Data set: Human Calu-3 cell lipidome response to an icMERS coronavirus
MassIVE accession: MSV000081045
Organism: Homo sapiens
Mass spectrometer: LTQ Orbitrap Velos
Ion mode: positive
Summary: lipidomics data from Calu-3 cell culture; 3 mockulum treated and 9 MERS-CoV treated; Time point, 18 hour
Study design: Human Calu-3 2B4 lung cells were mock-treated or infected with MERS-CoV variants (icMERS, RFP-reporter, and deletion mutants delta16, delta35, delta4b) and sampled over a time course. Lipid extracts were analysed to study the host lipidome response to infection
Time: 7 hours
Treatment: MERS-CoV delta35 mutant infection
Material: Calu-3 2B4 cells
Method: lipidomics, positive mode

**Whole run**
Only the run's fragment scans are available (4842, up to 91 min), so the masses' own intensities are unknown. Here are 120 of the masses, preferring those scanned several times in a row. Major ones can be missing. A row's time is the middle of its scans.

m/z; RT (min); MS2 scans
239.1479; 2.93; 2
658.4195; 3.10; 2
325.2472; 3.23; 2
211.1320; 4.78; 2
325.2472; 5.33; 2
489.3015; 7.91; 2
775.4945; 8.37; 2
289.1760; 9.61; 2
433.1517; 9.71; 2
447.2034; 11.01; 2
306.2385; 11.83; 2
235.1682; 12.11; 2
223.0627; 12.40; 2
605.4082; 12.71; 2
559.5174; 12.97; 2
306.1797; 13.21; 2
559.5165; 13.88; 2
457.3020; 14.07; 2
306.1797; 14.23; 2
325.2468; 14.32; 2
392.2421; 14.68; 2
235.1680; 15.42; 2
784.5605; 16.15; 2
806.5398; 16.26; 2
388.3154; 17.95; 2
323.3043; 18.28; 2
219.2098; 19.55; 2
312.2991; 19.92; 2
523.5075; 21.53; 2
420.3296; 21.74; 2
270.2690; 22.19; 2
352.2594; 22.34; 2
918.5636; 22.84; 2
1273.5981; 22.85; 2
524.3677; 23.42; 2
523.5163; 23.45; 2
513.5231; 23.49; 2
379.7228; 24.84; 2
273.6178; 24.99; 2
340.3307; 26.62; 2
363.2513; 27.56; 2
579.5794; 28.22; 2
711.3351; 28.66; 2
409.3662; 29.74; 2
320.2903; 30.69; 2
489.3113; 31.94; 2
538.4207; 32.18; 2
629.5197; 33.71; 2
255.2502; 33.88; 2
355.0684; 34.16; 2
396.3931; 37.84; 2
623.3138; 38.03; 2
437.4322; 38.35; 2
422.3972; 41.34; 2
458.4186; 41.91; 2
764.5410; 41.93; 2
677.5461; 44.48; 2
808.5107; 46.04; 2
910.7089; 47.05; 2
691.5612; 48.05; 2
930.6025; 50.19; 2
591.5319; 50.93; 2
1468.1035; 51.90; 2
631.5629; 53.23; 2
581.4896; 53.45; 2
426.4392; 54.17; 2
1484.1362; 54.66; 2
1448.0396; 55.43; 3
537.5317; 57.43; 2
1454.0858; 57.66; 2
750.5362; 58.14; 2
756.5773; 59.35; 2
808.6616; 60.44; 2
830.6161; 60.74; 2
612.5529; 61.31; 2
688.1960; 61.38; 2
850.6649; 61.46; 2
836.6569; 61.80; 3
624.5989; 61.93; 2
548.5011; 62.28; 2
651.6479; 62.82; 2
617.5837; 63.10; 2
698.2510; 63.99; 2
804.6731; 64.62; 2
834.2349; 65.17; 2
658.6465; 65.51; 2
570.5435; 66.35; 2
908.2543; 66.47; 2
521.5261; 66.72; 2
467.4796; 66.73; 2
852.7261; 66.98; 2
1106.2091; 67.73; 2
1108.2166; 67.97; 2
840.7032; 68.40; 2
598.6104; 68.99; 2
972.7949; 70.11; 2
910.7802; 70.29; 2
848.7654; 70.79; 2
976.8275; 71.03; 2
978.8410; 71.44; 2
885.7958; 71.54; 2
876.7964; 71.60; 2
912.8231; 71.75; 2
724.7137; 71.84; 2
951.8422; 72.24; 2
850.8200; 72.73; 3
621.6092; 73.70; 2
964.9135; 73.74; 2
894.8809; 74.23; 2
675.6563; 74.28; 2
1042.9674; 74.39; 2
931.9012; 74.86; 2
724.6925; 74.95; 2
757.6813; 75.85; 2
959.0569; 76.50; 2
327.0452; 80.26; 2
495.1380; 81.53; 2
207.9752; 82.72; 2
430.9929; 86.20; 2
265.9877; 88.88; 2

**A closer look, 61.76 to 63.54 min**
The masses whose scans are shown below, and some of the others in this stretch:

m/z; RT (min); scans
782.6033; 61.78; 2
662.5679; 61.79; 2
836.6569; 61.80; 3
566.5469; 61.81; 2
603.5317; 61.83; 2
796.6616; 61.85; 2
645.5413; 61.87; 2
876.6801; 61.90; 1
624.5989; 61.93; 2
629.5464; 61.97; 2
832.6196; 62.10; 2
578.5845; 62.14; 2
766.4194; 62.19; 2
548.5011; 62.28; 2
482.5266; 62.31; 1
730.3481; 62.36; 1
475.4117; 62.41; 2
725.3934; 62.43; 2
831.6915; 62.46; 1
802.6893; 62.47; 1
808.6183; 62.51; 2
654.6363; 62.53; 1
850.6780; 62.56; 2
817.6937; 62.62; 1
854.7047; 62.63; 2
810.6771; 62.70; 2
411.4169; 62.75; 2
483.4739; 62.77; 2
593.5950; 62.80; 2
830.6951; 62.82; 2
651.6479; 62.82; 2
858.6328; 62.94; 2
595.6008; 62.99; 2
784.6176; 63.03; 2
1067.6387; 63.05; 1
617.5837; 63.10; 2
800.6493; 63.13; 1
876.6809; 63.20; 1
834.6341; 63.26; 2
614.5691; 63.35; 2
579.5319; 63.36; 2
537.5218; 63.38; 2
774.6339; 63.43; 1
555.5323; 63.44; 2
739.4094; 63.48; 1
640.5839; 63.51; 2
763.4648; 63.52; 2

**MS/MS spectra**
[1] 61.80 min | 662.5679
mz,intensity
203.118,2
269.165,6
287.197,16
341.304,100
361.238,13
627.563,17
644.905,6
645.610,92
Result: C41H76NO5+; most likely C41H72O5 as [M+NH4]+. No structure assigned.

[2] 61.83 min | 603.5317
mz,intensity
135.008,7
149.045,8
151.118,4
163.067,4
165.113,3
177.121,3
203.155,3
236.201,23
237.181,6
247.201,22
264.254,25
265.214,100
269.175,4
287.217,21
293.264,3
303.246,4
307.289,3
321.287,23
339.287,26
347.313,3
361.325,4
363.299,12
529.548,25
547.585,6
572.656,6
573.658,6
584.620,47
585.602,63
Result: Ion formula probably C39H71O4+.

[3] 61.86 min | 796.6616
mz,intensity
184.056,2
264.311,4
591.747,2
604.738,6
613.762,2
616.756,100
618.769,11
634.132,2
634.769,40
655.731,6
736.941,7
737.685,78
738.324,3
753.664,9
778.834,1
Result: Composition C47H90NO8+; not identified further. A better scan would help confirm this. Much of the strong signal is not assigned to this ion.

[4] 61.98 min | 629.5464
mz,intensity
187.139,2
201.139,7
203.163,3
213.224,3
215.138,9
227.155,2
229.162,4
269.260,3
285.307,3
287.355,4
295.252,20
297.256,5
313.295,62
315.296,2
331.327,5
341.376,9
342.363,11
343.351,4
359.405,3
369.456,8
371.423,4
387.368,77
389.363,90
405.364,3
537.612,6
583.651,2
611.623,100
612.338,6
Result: Composition C41H73O4+; not identified further. A better scan would help confirm this. Much of the strong signal is not assigned to this ion.

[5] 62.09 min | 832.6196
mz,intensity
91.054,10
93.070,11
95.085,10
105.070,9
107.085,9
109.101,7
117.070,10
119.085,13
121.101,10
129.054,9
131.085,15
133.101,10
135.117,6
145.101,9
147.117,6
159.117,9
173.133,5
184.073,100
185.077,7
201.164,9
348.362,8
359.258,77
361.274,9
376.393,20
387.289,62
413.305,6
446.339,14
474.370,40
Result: Ion formula probably C49H87NO7P+.
Fragment ions: 91.054 C7H7+; 93.070 C7H9+; 95.085 C7H11+; 105.070 C8H9+; 107.085 C8H11+; 109.101 C8H13+; 117.070 C9H9+; 119.085 C9H11+; 121.101 C9H13+; 129.054 C6H9O3+; 131.085 C10H11+; 133.101 C10H13+; 135.117 C10H15+; 145.101 C11H13+; 147.117 C11H15+; 159.117 C12H15+; 173.133 C13H17+; 184.073 C5H15NO4P+; 201.164 C15H21+; 348.362 C24H46N+; 359.258 C23H35O3+; 361.274 C23H37O3+; 376.393 C26H50N+; 387.289 C25H39O3+; 413.305 C27H41O3+; 474.370 C26H53NO4P+

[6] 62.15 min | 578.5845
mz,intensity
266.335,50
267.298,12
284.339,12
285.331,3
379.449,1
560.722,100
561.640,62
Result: Ion formula probably C38H76NO2+. Much of the strong signal is not assigned to this ion.

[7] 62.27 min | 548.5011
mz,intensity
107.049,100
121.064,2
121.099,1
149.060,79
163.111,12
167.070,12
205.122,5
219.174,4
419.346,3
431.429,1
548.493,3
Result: [M+NH4]+ of C35H62O3; probably Irganox 1076, CCCCCCCCCCCCCCCCCCOC(=O)CCc1cc(C(C)(C)C)c(O)c(C(C)(C)C)c1 or a near isomer. Likely class: Fatty Acyls.
Fragment ions: 107.049 C7H7O+; 149.060 C9H9O2+; 163.111 C11H15O+; 167.070 C9H11O3+; 205.122 C13H17O2+; 219.174 C15H23O+

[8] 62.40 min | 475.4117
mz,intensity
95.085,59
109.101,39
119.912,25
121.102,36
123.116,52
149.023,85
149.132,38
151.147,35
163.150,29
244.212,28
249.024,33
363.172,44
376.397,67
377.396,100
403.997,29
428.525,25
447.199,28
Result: Ion formula probably C31H55O3+. A better scan would help confirm this.

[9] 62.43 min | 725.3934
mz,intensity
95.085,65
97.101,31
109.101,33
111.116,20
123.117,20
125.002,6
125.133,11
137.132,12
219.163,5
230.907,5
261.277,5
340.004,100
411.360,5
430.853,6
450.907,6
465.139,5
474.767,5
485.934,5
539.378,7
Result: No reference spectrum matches. Formula: undetermined. Low-mass fragments fit 137.132 C10H17+, 125.133 C9H17+, 123.117 C9H15+, 111.116 C8H15+, 109.101 C8H13+, 97.101 C7H13+, 95.085 C7H11+.

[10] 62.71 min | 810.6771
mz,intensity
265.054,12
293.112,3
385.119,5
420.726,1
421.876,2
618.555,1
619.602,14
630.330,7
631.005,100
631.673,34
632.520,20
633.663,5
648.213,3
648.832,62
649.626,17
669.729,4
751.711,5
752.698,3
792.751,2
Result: Composition C48H92NO8+; not identified further. A better scan would help confirm this. Much of the strong signal is not assigned to this ion.

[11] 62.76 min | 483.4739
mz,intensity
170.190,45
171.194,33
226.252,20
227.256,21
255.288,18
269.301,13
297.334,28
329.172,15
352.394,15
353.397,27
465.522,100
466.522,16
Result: Ion formula probably C31H63O3+. A better scan would help confirm this.

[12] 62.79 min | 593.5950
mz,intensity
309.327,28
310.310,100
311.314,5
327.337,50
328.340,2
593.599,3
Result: [M+H]+ of C38H76N2O2; probably CCCCCCCCCCCCCCCCCC(=O)NCCNC(=O)CCCCCCCCCCCCCCCCC or a near isomer. Likely class: Fatty Acyls.
Fragment ions: 309.327 C20H41N2+; 310.310 C20H40NO+; 327.337 C20H43N2O+; 593.599 C38H77N2O2+ (precursor)

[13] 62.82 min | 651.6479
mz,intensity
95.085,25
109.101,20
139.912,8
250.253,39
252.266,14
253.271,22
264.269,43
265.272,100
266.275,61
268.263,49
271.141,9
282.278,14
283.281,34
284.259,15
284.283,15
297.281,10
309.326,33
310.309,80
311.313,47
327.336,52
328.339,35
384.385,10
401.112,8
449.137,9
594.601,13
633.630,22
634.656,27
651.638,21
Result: Reads as inorganic or metal-containing ion. A better scan would help confirm this.

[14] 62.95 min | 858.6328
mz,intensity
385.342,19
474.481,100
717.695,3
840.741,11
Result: Composition C51H89NO7P+; not identified further. Likely class: Glycerophospholipids. A better scan would help confirm this.

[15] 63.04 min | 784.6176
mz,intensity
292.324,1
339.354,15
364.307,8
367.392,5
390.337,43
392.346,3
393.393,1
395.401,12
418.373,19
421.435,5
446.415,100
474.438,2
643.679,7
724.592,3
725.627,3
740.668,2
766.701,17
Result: Composition C45H87NO7P+; not identified further. A better scan would help confirm this.

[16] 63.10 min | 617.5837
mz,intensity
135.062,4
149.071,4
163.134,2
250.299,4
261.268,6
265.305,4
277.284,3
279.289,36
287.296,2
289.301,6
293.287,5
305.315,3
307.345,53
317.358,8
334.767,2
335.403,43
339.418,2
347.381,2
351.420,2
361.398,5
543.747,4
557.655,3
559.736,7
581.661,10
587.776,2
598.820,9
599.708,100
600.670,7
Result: Ion formula probably C41H77O3+. A better scan would help confirm this.

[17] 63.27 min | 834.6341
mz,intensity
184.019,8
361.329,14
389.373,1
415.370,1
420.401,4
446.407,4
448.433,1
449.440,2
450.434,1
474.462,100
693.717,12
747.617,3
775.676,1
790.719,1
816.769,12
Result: Ion formula probably C49H89NO7P+. A better scan would help confirm this.

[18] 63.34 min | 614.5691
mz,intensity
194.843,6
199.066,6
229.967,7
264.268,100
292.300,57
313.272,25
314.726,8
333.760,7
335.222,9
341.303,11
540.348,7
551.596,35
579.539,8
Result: Composition C37H76NO5+; not identified further. Likely class: Glycerolipids. A better scan would help confirm this.
Fragment ions: 264.268 C18H34N+; 292.300 C20H38N+; 313.272 C19H37O3+; 341.303 C21H41O3+

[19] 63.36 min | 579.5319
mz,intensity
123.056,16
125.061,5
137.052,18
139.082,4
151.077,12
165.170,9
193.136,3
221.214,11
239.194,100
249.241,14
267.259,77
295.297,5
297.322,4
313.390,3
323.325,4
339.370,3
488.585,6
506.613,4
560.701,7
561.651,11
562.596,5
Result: Composition C37H71O4+; not identified further. A better scan would help confirm this.

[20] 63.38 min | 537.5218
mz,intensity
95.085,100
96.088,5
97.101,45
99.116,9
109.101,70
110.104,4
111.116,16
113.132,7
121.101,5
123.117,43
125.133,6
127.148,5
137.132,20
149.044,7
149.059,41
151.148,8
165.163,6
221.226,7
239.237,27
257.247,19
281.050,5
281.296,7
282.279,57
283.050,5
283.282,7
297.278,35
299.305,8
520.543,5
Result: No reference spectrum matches. Formula: undetermined. Low-mass fragments fit 165.163 C12H21+, 151.148 C11H19+, 137.132 C10H17+, 125.133 C9H17+, 123.117 C9H15+, 113.132 C8H17+, 111.116 C8H15+, 109.101 C8H13+, 99.116 C7H15+, 97.101 C7H13+, 95.085 C7H11+.

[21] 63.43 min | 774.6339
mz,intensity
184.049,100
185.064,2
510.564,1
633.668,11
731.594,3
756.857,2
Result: Ion formula probably C44H89NO7P+.

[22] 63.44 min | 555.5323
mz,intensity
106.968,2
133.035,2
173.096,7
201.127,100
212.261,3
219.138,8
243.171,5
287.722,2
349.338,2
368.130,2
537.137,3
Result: Ion formula probably C35H71O4+. A better scan would help confirm this.

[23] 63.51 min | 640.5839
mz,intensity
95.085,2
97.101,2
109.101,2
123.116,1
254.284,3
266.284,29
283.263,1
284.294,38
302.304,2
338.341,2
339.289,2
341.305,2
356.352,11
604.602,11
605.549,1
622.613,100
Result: Composition C39H78NO5+; not identified further. Much of the strong signal is not assigned to this ion.

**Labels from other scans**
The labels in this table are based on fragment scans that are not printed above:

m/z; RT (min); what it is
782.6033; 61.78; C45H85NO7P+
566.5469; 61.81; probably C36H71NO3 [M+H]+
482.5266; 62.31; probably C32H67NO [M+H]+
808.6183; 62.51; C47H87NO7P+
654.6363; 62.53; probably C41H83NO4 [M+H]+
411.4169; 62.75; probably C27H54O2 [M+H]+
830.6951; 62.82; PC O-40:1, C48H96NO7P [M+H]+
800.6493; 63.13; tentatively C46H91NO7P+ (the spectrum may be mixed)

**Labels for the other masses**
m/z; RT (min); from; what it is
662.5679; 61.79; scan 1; probably C41H72O5 [M+NH4]+
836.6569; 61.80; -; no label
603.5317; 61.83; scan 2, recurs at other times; tentatively C39H71O4+ (perhaps background, or a peak's tail)
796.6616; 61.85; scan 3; probably C47H90NO8+ (the spectrum may be mixed)
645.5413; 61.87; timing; probably [M+H]+ of the molecule that gives 662.5679 (C41H72O5)
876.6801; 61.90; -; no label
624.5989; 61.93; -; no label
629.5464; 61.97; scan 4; probably C41H73O4+ (the spectrum may be mixed)
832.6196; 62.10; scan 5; tentatively C49H87NO7P+
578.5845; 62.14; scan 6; tentatively C38H76NO2+ (the spectrum may be mixed)
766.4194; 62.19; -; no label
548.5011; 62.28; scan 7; likely Irganox 1076 or an isomer, C35H62O3 [M+NH4]+, usually a lab contaminant
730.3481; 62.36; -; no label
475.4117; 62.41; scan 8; tentatively C31H55O3+
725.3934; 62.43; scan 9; no label
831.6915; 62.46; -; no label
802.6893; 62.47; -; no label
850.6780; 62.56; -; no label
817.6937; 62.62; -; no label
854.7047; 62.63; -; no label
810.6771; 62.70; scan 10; probably C48H92NO8+ (the spectrum may be mixed)
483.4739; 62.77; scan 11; tentatively C31H63O3+
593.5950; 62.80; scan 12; likely CCCCCCCCCCCCCCCCCC(=O)NCCNC(=O)CCCCCCCCCCCCCCCCC or an isomer, C38H76N2O2 [M+H]+, usually a lab contaminant
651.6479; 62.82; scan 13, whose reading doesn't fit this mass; no label
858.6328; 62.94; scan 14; probably C51H89NO7P+
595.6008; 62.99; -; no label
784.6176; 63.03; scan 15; probably C45H87NO7P+
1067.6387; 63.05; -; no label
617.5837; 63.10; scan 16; tentatively C41H77O3+
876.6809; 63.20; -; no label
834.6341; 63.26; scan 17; tentatively C49H89NO7P+
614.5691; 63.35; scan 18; probably C37H76NO5+
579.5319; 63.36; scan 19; probably C37H71O4+
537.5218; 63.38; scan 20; no label
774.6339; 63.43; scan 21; tentatively C44H89NO7P+
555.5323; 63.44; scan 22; tentatively C35H71O4+
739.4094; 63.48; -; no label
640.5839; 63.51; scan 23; probably C39H78NO5+ (the spectrum may be mixed)
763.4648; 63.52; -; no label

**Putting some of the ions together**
- At 61.79 min, 2 masses probably come from one molecule, C41H72O5: 662.5679 [M+NH4]+ and 645.5413 [M+H]+.